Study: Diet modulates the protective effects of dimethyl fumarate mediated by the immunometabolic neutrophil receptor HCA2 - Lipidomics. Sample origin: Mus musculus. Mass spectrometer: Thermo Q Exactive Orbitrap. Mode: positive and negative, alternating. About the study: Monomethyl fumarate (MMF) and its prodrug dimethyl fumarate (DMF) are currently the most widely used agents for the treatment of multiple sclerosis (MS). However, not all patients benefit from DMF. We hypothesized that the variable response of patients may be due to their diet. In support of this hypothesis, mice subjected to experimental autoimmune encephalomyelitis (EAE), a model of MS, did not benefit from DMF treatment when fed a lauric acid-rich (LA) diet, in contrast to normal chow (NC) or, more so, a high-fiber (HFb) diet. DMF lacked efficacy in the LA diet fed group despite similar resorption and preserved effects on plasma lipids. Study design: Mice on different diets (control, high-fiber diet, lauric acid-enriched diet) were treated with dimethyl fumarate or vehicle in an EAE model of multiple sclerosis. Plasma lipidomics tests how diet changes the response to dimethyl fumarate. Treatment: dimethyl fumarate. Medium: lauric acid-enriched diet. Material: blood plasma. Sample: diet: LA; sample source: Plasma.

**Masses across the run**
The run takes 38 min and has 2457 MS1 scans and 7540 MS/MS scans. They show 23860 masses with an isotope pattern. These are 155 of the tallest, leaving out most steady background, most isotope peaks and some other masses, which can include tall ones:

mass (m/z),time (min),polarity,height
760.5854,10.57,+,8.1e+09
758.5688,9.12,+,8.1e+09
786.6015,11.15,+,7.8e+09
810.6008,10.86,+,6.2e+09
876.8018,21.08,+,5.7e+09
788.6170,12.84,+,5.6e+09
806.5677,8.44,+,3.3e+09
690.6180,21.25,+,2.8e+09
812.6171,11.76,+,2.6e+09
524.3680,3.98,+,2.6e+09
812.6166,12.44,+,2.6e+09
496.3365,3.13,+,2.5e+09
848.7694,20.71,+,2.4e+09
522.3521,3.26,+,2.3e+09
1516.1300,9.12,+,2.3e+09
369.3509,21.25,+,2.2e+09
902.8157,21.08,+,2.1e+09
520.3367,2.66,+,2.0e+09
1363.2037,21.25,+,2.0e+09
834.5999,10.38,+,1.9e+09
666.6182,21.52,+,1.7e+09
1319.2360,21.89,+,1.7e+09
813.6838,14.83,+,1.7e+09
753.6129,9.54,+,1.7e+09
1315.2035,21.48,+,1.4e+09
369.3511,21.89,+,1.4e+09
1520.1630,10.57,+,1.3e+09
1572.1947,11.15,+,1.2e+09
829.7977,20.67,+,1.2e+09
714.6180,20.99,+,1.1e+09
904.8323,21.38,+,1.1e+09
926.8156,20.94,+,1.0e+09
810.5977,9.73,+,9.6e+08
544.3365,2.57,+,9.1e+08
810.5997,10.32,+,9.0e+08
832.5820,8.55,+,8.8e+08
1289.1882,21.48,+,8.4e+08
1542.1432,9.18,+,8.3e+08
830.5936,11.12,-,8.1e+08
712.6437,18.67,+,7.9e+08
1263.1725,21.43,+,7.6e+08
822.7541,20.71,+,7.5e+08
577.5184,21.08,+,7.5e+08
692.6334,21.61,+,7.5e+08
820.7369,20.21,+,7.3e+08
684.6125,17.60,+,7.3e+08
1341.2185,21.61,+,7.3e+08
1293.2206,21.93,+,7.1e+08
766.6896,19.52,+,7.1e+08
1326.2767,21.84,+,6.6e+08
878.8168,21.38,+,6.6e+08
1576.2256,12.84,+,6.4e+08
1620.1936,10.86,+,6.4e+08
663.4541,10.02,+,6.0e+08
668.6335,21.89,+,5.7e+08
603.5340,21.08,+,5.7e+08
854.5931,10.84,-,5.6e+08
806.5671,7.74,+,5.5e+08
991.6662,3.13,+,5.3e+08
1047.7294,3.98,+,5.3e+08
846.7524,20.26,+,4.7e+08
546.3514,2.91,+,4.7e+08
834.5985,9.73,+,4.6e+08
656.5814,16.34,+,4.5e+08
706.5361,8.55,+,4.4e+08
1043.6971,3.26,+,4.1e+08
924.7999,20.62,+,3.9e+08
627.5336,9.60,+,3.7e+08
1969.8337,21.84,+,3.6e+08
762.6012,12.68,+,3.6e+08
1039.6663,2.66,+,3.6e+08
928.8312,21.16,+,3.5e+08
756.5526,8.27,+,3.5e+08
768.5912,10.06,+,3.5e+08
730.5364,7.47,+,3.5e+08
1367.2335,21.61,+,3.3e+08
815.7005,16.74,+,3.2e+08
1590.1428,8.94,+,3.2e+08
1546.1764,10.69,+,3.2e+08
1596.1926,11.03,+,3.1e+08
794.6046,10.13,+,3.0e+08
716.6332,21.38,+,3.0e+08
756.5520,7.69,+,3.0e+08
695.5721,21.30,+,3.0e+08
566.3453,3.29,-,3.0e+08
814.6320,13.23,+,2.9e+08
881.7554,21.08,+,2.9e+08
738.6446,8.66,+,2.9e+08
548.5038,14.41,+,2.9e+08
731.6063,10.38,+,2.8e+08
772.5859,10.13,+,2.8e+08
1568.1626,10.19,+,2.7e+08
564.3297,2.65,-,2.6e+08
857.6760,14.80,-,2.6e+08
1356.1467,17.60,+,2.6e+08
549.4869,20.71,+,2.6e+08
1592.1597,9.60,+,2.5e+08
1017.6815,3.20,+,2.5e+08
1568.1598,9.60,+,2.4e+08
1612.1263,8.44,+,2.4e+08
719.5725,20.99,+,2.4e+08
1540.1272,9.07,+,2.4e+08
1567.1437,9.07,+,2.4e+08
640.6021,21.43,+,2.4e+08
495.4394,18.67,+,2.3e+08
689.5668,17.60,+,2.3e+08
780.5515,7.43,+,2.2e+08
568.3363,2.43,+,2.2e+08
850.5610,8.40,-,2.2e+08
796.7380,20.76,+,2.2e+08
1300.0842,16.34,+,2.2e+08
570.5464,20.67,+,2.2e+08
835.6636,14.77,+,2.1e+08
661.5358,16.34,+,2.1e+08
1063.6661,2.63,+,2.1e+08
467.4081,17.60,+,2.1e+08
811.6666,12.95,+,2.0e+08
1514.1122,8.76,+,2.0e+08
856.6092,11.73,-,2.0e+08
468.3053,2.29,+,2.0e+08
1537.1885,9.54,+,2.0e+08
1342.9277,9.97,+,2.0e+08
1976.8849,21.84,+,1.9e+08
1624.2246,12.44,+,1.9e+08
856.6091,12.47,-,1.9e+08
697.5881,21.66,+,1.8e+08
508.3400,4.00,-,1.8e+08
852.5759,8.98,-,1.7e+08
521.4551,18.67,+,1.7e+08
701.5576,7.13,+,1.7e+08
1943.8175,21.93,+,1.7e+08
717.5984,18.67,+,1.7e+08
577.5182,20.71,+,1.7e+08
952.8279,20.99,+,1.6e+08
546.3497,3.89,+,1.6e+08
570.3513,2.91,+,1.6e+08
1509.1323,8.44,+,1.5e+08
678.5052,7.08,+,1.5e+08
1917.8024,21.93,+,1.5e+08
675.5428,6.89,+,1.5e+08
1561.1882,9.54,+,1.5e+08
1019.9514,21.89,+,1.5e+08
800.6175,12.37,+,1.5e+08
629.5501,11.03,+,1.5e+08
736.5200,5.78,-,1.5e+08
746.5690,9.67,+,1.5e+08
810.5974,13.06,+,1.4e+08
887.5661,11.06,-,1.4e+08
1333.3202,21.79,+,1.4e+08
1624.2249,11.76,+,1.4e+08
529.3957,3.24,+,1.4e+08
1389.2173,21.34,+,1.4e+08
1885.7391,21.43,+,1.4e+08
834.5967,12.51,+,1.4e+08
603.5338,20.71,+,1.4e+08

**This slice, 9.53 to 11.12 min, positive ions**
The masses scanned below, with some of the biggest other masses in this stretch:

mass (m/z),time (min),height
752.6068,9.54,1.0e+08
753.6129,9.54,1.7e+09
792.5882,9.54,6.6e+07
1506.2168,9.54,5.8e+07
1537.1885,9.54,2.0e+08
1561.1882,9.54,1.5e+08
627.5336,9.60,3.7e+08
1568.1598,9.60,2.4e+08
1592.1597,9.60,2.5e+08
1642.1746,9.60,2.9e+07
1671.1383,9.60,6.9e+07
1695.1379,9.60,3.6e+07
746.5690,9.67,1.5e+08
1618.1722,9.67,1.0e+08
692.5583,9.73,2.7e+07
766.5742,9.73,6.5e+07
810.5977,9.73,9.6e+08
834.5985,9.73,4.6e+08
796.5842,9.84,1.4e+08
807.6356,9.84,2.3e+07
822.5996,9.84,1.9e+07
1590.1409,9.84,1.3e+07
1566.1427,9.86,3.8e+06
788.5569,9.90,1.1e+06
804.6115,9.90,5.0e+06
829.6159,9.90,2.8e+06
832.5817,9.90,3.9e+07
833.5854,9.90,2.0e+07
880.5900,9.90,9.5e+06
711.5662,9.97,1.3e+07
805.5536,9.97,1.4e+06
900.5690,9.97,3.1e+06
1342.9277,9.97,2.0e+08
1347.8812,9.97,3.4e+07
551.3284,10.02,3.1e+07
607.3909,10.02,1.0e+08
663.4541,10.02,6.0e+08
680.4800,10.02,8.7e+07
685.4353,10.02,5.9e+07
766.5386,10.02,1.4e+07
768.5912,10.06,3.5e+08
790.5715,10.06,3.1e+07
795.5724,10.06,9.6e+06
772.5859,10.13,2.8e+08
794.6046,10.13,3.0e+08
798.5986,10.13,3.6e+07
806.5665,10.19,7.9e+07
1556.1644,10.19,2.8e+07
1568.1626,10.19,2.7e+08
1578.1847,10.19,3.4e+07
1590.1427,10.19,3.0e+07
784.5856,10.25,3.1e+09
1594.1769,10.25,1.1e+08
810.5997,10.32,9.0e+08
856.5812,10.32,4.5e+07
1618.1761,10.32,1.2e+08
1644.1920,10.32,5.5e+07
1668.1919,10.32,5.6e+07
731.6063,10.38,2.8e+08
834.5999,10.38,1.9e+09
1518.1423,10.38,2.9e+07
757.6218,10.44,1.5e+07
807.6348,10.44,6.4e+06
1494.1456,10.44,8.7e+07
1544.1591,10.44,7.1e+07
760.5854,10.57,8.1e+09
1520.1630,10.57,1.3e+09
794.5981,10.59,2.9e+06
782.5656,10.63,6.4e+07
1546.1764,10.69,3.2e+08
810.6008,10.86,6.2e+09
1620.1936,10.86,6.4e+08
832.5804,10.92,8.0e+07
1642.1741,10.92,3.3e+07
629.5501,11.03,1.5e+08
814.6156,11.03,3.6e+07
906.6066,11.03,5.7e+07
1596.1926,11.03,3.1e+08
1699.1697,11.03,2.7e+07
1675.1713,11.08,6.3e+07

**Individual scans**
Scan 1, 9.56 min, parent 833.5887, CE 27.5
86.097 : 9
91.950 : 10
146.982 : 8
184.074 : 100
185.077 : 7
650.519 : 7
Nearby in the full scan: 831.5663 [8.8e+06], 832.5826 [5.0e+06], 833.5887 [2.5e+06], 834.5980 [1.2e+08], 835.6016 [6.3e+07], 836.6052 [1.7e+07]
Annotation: Likely the lipid PC 40:7 (C48H82NO8P, [M+H]+). The selected precursor is its M+1 isotope peak.

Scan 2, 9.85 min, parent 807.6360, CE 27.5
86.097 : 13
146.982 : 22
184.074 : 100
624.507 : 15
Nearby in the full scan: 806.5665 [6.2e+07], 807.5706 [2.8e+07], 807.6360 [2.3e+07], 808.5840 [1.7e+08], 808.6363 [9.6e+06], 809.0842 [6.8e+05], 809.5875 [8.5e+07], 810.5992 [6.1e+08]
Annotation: Tentatively the lipid SM 42:5;O2 (C47H87N2O6P, [M+H]+). The spectrum may be mixed.
Peaks:
  184.074: C5H15NO4P+
  86.097: C5H12N+

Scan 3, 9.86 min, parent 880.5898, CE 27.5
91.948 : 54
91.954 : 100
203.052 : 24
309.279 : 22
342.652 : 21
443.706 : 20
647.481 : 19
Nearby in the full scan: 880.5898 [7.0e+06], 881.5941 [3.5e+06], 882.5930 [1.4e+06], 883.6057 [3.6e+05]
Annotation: Tentative composition C45H87NO13P+. This scan alone may not settle the call. Some main peaks are unassigned, so the spectrum may be mixed.

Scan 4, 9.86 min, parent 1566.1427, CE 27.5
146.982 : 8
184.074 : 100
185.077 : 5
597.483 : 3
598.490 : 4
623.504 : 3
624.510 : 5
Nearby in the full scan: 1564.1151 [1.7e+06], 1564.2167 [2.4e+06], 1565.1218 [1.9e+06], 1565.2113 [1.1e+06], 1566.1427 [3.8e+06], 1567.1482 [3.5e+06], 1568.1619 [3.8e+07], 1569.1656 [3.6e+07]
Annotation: Tentative composition C86H164N2NaO16P2+.

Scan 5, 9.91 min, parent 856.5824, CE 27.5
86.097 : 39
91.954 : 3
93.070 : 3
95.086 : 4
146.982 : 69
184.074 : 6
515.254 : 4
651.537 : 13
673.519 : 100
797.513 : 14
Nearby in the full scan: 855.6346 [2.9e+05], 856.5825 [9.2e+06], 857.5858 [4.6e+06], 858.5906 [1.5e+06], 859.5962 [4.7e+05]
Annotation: Ion C48H84NNaO8P+, likely [M+Na]+ of C48H84NO8P; structure open.
Peaks:
  797.513: C45H75NaO8P+ loss of C3H9N
  146.982: C2H5NaO4P+
  86.097: C5H12N+

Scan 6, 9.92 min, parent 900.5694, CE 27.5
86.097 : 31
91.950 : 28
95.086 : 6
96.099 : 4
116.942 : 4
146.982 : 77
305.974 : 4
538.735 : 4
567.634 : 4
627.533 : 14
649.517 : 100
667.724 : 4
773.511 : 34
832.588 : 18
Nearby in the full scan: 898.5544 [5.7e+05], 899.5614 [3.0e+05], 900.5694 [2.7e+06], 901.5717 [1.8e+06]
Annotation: Small ions: 95.086 C7H11+, 86.097 C5H12N+. Commonly read as 86.097 (leucine or isoleucine immonium), though other structures fit.

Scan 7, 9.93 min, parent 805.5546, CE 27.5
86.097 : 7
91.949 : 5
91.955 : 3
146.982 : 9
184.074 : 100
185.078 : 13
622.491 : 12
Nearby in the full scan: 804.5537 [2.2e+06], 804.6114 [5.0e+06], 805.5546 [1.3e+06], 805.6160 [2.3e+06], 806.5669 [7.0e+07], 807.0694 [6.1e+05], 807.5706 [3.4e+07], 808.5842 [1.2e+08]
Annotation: Likely the lipid PC 38:7 (C46H78NO8P, [M+H]+). The selected precursor is its M+1 isotope peak. The spectrum may be mixed.

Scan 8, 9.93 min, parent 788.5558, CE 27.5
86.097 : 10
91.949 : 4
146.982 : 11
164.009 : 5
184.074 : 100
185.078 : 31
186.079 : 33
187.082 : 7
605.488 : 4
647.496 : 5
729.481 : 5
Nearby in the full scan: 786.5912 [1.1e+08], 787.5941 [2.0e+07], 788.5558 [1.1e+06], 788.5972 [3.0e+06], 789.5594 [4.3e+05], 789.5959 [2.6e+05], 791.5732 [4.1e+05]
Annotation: The ion is C44H80NNaO7P+. This scan alone may not settle the call. The spectrum may be mixed.
Peaks:
  729.481: C41H71NaO7P+ loss of C3H9N
  164.009: C2H8NNaO4P+
  146.982: C2H5NaO4P+
  86.097: C5H12N+

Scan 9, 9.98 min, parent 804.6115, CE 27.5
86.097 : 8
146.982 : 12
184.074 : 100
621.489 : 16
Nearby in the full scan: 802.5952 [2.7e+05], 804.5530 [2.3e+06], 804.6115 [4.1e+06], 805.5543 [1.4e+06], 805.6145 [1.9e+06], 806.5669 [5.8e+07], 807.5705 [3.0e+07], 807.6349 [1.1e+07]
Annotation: Tentative composition C44H87NO9P+. This scan alone may not settle the call.
Peaks:
  621.489: C34H70O7P+
  184.074: C5H15NO4P+
  86.097: C5H12N+

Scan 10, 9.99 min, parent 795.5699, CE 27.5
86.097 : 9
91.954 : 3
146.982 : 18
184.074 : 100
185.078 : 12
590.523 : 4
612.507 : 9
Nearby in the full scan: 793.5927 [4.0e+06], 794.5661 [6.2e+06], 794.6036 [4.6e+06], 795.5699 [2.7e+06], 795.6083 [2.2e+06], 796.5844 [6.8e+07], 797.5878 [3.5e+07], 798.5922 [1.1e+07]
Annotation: Tentative composition C45H81NO8P+.

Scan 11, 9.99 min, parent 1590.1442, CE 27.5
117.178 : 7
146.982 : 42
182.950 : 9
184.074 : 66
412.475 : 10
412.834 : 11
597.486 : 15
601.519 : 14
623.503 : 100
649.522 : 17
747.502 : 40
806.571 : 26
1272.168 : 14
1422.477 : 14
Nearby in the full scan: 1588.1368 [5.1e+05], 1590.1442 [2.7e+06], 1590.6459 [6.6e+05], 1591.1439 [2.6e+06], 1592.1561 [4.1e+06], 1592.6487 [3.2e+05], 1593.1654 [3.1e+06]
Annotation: The ion is C88H164N2NaO16P2+. Another ion of the same compound would help confirm this. Some main peaks are unassigned, so the spectrum may be mixed.

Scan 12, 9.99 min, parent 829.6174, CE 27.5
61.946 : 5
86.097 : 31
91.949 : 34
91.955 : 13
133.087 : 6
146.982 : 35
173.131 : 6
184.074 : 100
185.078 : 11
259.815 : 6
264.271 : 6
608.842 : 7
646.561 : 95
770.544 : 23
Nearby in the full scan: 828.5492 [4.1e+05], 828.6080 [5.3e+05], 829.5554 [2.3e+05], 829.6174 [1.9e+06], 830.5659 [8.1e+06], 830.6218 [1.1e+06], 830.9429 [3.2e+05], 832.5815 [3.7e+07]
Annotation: Elutes with scan 2, and together they fit one molecule, C47H87N2O6P, as [M+H]+ there and [M+Na]+ here. The ion is then C47H87N2NaO6P+.
Peaks:
  770.544: C44H78NNaO6P+ loss of C3H9N
  264.271: C18H34N+
  146.982: C2H5NaO4P+
  86.097: C5H12N+

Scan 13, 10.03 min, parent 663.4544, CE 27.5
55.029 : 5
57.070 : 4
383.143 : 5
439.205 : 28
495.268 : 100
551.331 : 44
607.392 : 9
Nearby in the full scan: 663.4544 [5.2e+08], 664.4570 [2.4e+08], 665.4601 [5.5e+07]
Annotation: C42H63O4P, seen as [M+H]+. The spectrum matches Tris(2,4-di-tert-butylphenyl)phosphate, CC(C)(C)c1ccc(OP(=O)(Oc2ccc(C(C)(C)C)cc2C(C)(C)C)Oc2ccc(C(C)(C)C)cc2C(C)(C)C)c(C(C)(C)C)c1 (MSI level 2).
Peaks:
  607.392: C38H56O4P+ loss of C4H8
  551.331: C34H48O4P+
  495.268: C30H40O4P+
  439.205: C26H32O4P+
  383.143: C22H24O4P+

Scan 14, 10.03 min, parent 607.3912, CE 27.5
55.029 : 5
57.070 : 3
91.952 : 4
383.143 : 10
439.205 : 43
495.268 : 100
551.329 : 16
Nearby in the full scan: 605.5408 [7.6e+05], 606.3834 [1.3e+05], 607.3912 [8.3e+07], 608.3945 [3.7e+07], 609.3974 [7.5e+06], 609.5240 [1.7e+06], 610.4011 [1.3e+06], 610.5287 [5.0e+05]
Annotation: Ion C38H56O4P+, likely [M+H]+ of C38H55O4P; structure open.
Peaks:
  551.329: C34H48O4P+ loss of C4H8
  495.268: C30H40O4P+
  439.205: C26H32O4P+
  383.143: C22H24O4P+
Possible structures for C38H55O4P [M+H]+ (probability):
  CC(C)(C)c1ccc(OP(=O)(Oc2ccc(C(C)(C)C)cc2C(C)(C)C)Oc2ccc(C(C)(C)C)cc2C(C)(C)C)cc1 (in silico) 0.16
  (2-tert-butylphenyl) bis(2,4-ditert-butylphenyl) phosphate, CC(C)(C)c1ccc(OP(=O)(Oc2ccccc2C(C)(C)C)Oc2ccc(C(C)(C)C)cc2C(C)(C)C)c(C(C)(C)C)c1 0.04
  other 0.80

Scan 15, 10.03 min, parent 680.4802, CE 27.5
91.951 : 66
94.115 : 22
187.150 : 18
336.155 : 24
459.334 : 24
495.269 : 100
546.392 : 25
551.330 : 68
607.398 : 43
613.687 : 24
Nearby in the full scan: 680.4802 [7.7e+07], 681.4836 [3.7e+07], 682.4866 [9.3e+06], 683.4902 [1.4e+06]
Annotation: Appears at about the same time as scan 13, and together they fit one molecule, C42H63O4P, as [M+H]+ there and [M+NH4]+ here. That would make the ion C42H67NO4P+.
Peaks:
  607.398: C38H56O4P+ loss of C4H11N
  551.330: C34H48O4P+
  495.269: C30H40O4P+
  187.150: C14H19+

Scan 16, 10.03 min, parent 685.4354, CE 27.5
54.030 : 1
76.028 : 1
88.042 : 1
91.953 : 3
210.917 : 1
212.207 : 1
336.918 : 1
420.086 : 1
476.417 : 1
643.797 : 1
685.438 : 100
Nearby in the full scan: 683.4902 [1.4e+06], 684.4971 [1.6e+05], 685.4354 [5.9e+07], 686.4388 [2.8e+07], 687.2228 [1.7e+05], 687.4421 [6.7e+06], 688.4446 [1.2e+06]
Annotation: Elutes with scan 13, and the two masses fit one molecule, C42H63O4P, as [M+H]+ there and [M+Na]+ here. The ion is then C42H63NaO4P+.

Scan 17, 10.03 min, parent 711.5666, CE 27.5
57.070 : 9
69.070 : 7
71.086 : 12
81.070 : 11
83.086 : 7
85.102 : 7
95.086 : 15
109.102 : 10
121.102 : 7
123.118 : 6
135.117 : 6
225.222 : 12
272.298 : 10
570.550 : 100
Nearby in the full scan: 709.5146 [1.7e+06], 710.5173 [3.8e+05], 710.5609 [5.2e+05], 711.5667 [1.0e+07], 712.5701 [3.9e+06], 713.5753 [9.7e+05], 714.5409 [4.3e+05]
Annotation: Mass differences fit C2H8NO4P to 570.550. Small ions: 135.117 C10H15+, 123.118 C9H15+, 121.102 C9H13+, 109.102 C8H13+, 95.086 C7H11+, 85.102 C6H13+, 83.086 C6H11+, 81.070 C6H9+, 71.086 C5H11+, 69.070 C5H9+, 57.070 C4H9+.

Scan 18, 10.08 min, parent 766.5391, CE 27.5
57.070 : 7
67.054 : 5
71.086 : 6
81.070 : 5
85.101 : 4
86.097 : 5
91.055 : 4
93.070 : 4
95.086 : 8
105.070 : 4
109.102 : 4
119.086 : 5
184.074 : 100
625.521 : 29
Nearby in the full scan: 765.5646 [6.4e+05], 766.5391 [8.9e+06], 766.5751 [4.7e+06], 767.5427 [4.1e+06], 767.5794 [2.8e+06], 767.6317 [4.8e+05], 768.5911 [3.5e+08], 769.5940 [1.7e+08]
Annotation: The ion is C43H77NO8P+. Likely class: Glycerophospholipids. This scan alone may not settle the call.
Peaks:
  625.521: C41H69O4+
  184.074: C5H15NO4P+
  119.086: C9H11+
  109.102: C8H13+
  95.086: C7H11+
  93.070: C7H9+
  91.055: C7H7+
  86.097: C5H12N+
  81.070: C6H9+
  71.086: C5H11+
  67.054: C5H7+
  57.070: C4H9+

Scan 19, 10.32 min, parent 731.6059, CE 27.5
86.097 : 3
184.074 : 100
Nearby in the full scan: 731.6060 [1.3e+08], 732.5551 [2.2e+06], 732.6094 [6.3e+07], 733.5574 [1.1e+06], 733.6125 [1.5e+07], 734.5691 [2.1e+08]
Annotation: The ion is C41H84N2O6P+. Likely class: Sphingolipids.
Peaks:
  184.074: C5H15NO4P+

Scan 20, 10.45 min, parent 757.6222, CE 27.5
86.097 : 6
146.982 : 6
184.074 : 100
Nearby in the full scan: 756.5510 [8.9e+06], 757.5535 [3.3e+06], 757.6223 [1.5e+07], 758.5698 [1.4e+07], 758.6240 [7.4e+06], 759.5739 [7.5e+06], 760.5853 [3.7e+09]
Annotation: Lipid SM 38:2;O2 (C43H85N2O6P, [M+H]+); chains and positions are not fixed.
Peaks:
  184.074: C5H15NO4P+
  86.097: C5H12N+

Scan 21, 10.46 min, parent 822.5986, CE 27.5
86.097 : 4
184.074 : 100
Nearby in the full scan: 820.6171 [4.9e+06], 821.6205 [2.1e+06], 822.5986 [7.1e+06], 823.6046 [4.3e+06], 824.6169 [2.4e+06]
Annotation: Ion C47H85NO8P+, likely [M+H]+ of C47H84NO8P; structure open.
Peaks:
  184.074: C5H15NO4P+
  86.097: C5H12N+

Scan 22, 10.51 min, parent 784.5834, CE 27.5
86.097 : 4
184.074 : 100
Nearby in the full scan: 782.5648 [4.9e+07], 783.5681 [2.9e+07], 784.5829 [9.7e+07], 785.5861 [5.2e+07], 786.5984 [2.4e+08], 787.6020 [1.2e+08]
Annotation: Ion C44H83NO8P+, likely [M+H]+ of C44H82NO8P; structure open. Likely class: Glycerophospholipids.
Peaks:
  184.074: C5H15NO4P+
  86.097: C5H12N+

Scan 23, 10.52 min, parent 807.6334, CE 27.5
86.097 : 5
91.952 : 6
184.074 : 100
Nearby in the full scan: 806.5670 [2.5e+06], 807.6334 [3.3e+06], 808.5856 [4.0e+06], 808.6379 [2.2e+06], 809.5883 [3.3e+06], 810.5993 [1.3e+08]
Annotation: Tentatively the lipid SM 42:5;O2 (C47H87N2O6P, [M+H]+).
Peaks:
  184.074: C5H15NO4P+
  86.097: C5H12N+

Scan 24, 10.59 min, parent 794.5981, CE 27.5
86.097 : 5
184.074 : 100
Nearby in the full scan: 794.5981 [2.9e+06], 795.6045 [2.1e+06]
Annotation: Ion C46H85NO7P+, likely [M+H]+ of C46H84NO7P; structure open.
Peaks:
  184.074: C5H15NO4P+
  86.097: C5H12N+

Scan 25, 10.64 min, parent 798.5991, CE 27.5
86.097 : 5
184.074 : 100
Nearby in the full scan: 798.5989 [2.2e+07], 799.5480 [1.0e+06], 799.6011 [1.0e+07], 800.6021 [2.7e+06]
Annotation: Tentative composition C45H85NO8P+.
Peaks:
  184.074: C5H15NO4P+
  86.097: C5H12N+

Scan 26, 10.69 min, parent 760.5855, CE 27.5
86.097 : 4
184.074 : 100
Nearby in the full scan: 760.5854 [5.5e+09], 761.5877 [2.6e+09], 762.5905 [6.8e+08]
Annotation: phosphatidylcholine; PC 34:1; C42H82NO8P; [M+H]+.
Peaks:
  184.074: C5H15NO4P+
  86.097: C5H12N+

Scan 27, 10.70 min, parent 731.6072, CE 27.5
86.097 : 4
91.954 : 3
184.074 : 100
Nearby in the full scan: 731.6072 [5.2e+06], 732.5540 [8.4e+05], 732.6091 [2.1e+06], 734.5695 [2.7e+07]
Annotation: [M+H]+ of SM 36:1;O2, C41H83N2O6P (rule-based lipid annotation).
Peaks:
  184.074: C5H15NO4P+

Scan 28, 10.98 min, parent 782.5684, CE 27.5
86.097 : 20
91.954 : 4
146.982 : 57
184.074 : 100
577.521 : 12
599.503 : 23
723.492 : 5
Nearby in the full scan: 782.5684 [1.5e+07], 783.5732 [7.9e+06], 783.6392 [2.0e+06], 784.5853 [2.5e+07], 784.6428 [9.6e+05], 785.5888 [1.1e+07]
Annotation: This mass peaks at the same time as that of scan 26, and together they fit one molecule, C42H82NO8P, as [M+H]+ there and [M+Na]+ here. So this ion is probably C42H82NNaO8P+.
Peaks:
  723.492: C39H73NaO8P+ loss of C3H9N
  146.982: C2H5NaO4P+
  86.097: C5H12N+

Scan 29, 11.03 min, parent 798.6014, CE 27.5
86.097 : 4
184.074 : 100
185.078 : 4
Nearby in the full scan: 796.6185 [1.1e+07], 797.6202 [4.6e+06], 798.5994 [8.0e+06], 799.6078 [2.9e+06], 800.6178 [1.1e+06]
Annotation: The ion is C45H85NO8P+.
Peaks:
  184.074: C5H15NO4P+
  86.097: C5H12N+

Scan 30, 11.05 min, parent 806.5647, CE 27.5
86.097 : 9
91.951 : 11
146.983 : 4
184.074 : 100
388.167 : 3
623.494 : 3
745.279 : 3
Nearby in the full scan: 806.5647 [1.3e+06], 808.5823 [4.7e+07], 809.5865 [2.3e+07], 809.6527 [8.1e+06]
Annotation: This mass peaks at the same time as that of scan 22, and the two masses fit one molecule, C44H82NO8P, as [M+H]+ there and [M+Na]+ here. Without that clue: Ion C46H81NO8P+, likely [M+H]+ of C46H80NO8P; structure open. Likely class: Glycerophospholipids.
Peaks:
  184.074: C5H15NO4P+
  86.097: C5H12N+

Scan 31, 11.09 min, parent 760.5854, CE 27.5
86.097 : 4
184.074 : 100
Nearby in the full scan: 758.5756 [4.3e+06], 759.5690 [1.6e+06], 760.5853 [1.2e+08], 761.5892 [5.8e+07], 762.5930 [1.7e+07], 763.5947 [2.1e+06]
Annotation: Ion C42H83NO8P+, likely [M+H]+ of C42H82NO8P; structure open. Likely class: Glycerophospholipids.
Peaks:
  184.074: C5H15NO4P+

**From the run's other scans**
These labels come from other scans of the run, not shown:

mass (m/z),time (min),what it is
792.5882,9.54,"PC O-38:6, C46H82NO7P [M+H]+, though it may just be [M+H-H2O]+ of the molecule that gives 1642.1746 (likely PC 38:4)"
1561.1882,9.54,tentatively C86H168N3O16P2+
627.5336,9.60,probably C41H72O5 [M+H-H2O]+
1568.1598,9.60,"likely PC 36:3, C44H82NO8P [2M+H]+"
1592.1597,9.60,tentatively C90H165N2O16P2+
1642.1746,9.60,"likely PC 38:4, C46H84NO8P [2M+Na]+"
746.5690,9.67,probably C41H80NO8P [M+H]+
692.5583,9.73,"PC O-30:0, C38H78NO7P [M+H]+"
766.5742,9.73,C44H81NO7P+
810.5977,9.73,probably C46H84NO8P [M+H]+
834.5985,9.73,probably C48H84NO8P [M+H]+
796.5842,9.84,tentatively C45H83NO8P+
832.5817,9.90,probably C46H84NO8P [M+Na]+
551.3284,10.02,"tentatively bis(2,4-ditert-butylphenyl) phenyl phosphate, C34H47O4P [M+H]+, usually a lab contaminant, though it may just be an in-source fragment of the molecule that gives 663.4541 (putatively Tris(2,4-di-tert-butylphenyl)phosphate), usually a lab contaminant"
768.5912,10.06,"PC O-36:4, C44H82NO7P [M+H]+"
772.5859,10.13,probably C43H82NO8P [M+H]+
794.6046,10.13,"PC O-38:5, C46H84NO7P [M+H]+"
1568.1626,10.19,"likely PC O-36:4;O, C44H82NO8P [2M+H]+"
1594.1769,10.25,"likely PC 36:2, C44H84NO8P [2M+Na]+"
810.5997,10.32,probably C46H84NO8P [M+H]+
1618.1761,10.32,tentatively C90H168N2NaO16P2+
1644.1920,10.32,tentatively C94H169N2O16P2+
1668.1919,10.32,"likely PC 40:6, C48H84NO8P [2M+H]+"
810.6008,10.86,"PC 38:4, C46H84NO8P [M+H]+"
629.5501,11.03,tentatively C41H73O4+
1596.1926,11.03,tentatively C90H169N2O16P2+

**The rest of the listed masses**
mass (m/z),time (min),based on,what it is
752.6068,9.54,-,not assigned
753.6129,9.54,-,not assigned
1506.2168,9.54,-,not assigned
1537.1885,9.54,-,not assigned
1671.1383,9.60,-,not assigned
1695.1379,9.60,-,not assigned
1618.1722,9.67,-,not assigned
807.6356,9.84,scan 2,"tentatively SM 42:5;O2, C47H87N2O6P [M+H]+ (the spectrum may be mixed)"
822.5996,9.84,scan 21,probably C47H84NO8P [M+H]+
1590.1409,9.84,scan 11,probably C88H164N2NaO16P2+ (the spectrum may be mixed)
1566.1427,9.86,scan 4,tentatively C86H164N2NaO16P2+
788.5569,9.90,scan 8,probably C44H80NNaO7P+ (the spectrum may be mixed)
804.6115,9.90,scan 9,tentatively C44H87NO9P+
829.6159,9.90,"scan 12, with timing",probably [M+Na]+ of the molecule that gives 807.6356 (tentatively SM 42:5;O2)
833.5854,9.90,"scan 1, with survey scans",probably an isotope peak of 832.5817
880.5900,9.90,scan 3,tentatively C45H87NO13P+ (the spectrum may be mixed)
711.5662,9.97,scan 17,not assigned
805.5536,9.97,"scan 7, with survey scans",probably an isotope peak of 804.5530
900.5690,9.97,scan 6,not assigned
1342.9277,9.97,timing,"probably [2M+NH4]+ of the molecule that gives 663.4541 (putatively Tris(2,4-di-tert-butylphenyl)phosphate), usually a lab contaminant"
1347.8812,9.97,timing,"probably [2M+Na]+ of the molecule that gives 663.4541 (putatively Tris(2,4-di-tert-butylphenyl)phosphate), usually a lab contaminant"
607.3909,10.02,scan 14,probably C38H55O4P [M+H]+
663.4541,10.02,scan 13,"putatively Tris(2,4-di-tert-butylphenyl)phosphate, C42H63O4P [M+H]+, usually a lab contaminant"
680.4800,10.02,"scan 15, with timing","probably [M+NH4]+ of the molecule that gives 663.4541 (putatively Tris(2,4-di-tert-butylphenyl)phosphate), usually a lab contaminant"
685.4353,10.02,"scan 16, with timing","probably [M+Na]+ of the molecule that gives 663.4541 (putatively Tris(2,4-di-tert-butylphenyl)phosphate), usually a lab contaminant"
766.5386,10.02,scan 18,probably C43H77NO8P+
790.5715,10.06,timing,probably [M+Na]+ of the molecule that gives 768.5912 (PC O-36:4)
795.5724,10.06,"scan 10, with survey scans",probably an isotope peak of 794.5685
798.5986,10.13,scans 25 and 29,tentatively C45H85NO8P+
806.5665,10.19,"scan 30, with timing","probably C46H80NO8P [M+H]+, though it may just be [M+Na]+ of the molecule that gives 1568.1626 (likely PC O-36:4;O)"
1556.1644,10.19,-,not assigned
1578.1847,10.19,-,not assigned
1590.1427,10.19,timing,probably [2M+Na]+ of the molecule that gives 1568.1626 (likely PC O-36:4;O)
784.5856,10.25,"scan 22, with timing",probably [M+H]+ of the molecule that gives 1568.1626 (likely PC O-36:4;O)
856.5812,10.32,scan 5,probably C48H84NO8P [M+Na]+
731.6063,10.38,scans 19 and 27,"SM 36:1;O2, C41H83N2O6P [M+H]+"
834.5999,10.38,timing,probably [M+H]+ of the molecule that gives 856.5812 (C48H84NO8P)
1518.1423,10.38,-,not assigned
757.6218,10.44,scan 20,"SM 38:2;O2, C43H85N2O6P [M+H]+"
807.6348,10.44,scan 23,"tentatively SM 42:5;O2, C47H87N2O6P [M+H]+"
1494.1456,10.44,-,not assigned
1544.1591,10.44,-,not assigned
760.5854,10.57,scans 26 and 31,"PC 34:1, C42H82NO8P [M+H]+"
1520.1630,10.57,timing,probably [2M+H]+ of the molecule that gives 760.5854 (PC 34:1)
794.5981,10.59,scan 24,probably C46H84NO7P [M+H]+
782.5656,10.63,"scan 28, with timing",probably [M+Na]+ of the molecule that gives 760.5854 (PC 34:1)
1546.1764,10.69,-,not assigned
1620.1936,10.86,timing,probably [2M+H]+ of the molecule that gives 810.6008 (PC 38:4)
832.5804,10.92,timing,probably [M+Na]+ of the molecule that gives 810.6008 (PC 38:4)
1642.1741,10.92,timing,probably [2M+Na]+ of the molecule that gives 810.6008 (PC 38:4)
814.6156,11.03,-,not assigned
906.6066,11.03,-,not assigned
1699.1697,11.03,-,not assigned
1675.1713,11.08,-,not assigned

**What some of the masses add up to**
- At 9.84 min, 2 masses probably come from one molecule, tentatively SM 42:5;O2 (C47H87N2O6P): 807.6356 [M+H]+ and 829.6159 [M+Na]+.
- At 10.02 min, 5 masses probably come from one molecule, putatively Tris(2,4-di-tert-butylphenyl)phosphate (C42H63O4P), usually a lab contaminant: 663.4541 [M+H]+, 685.4353 [M+Na]+, 680.4800 [M+NH4]+, 1347.8812 [2M+Na]+ and 1342.9277 [2M+NH4]+.
- At 10.06 min, 2 masses probably come from one molecule, PC O-36:4 (C44H82NO7P): 768.5912 [M+H]+ and 790.5715 [M+Na]+.
- At 10.19 min, 3 masses probably come from one molecule, likely PC O-36:4;O (C44H82NO8P): 1568.1626 [2M+H]+, 784.5856 [M+H]+ and 1590.1427 [2M+Na]+.
- At 10.32 min, 2 masses probably come from one molecule, C48H84NO8P: 856.5812 [M+Na]+ and 834.5999 [M+H]+.
- At 10.57 min, 3 masses probably come from one molecule, PC 34:1 (C42H82NO8P): 760.5854 [M+H]+, 782.5656 [M+Na]+ and 1520.1630 [2M+H]+.
- At 10.86 min, 4 masses probably come from one molecule, PC 38:4 (C46H84NO8P): 810.6008 [M+H]+, 832.5804 [M+Na]+, 1620.1936 [2M+H]+ and 1642.1741 [2M+Na]+.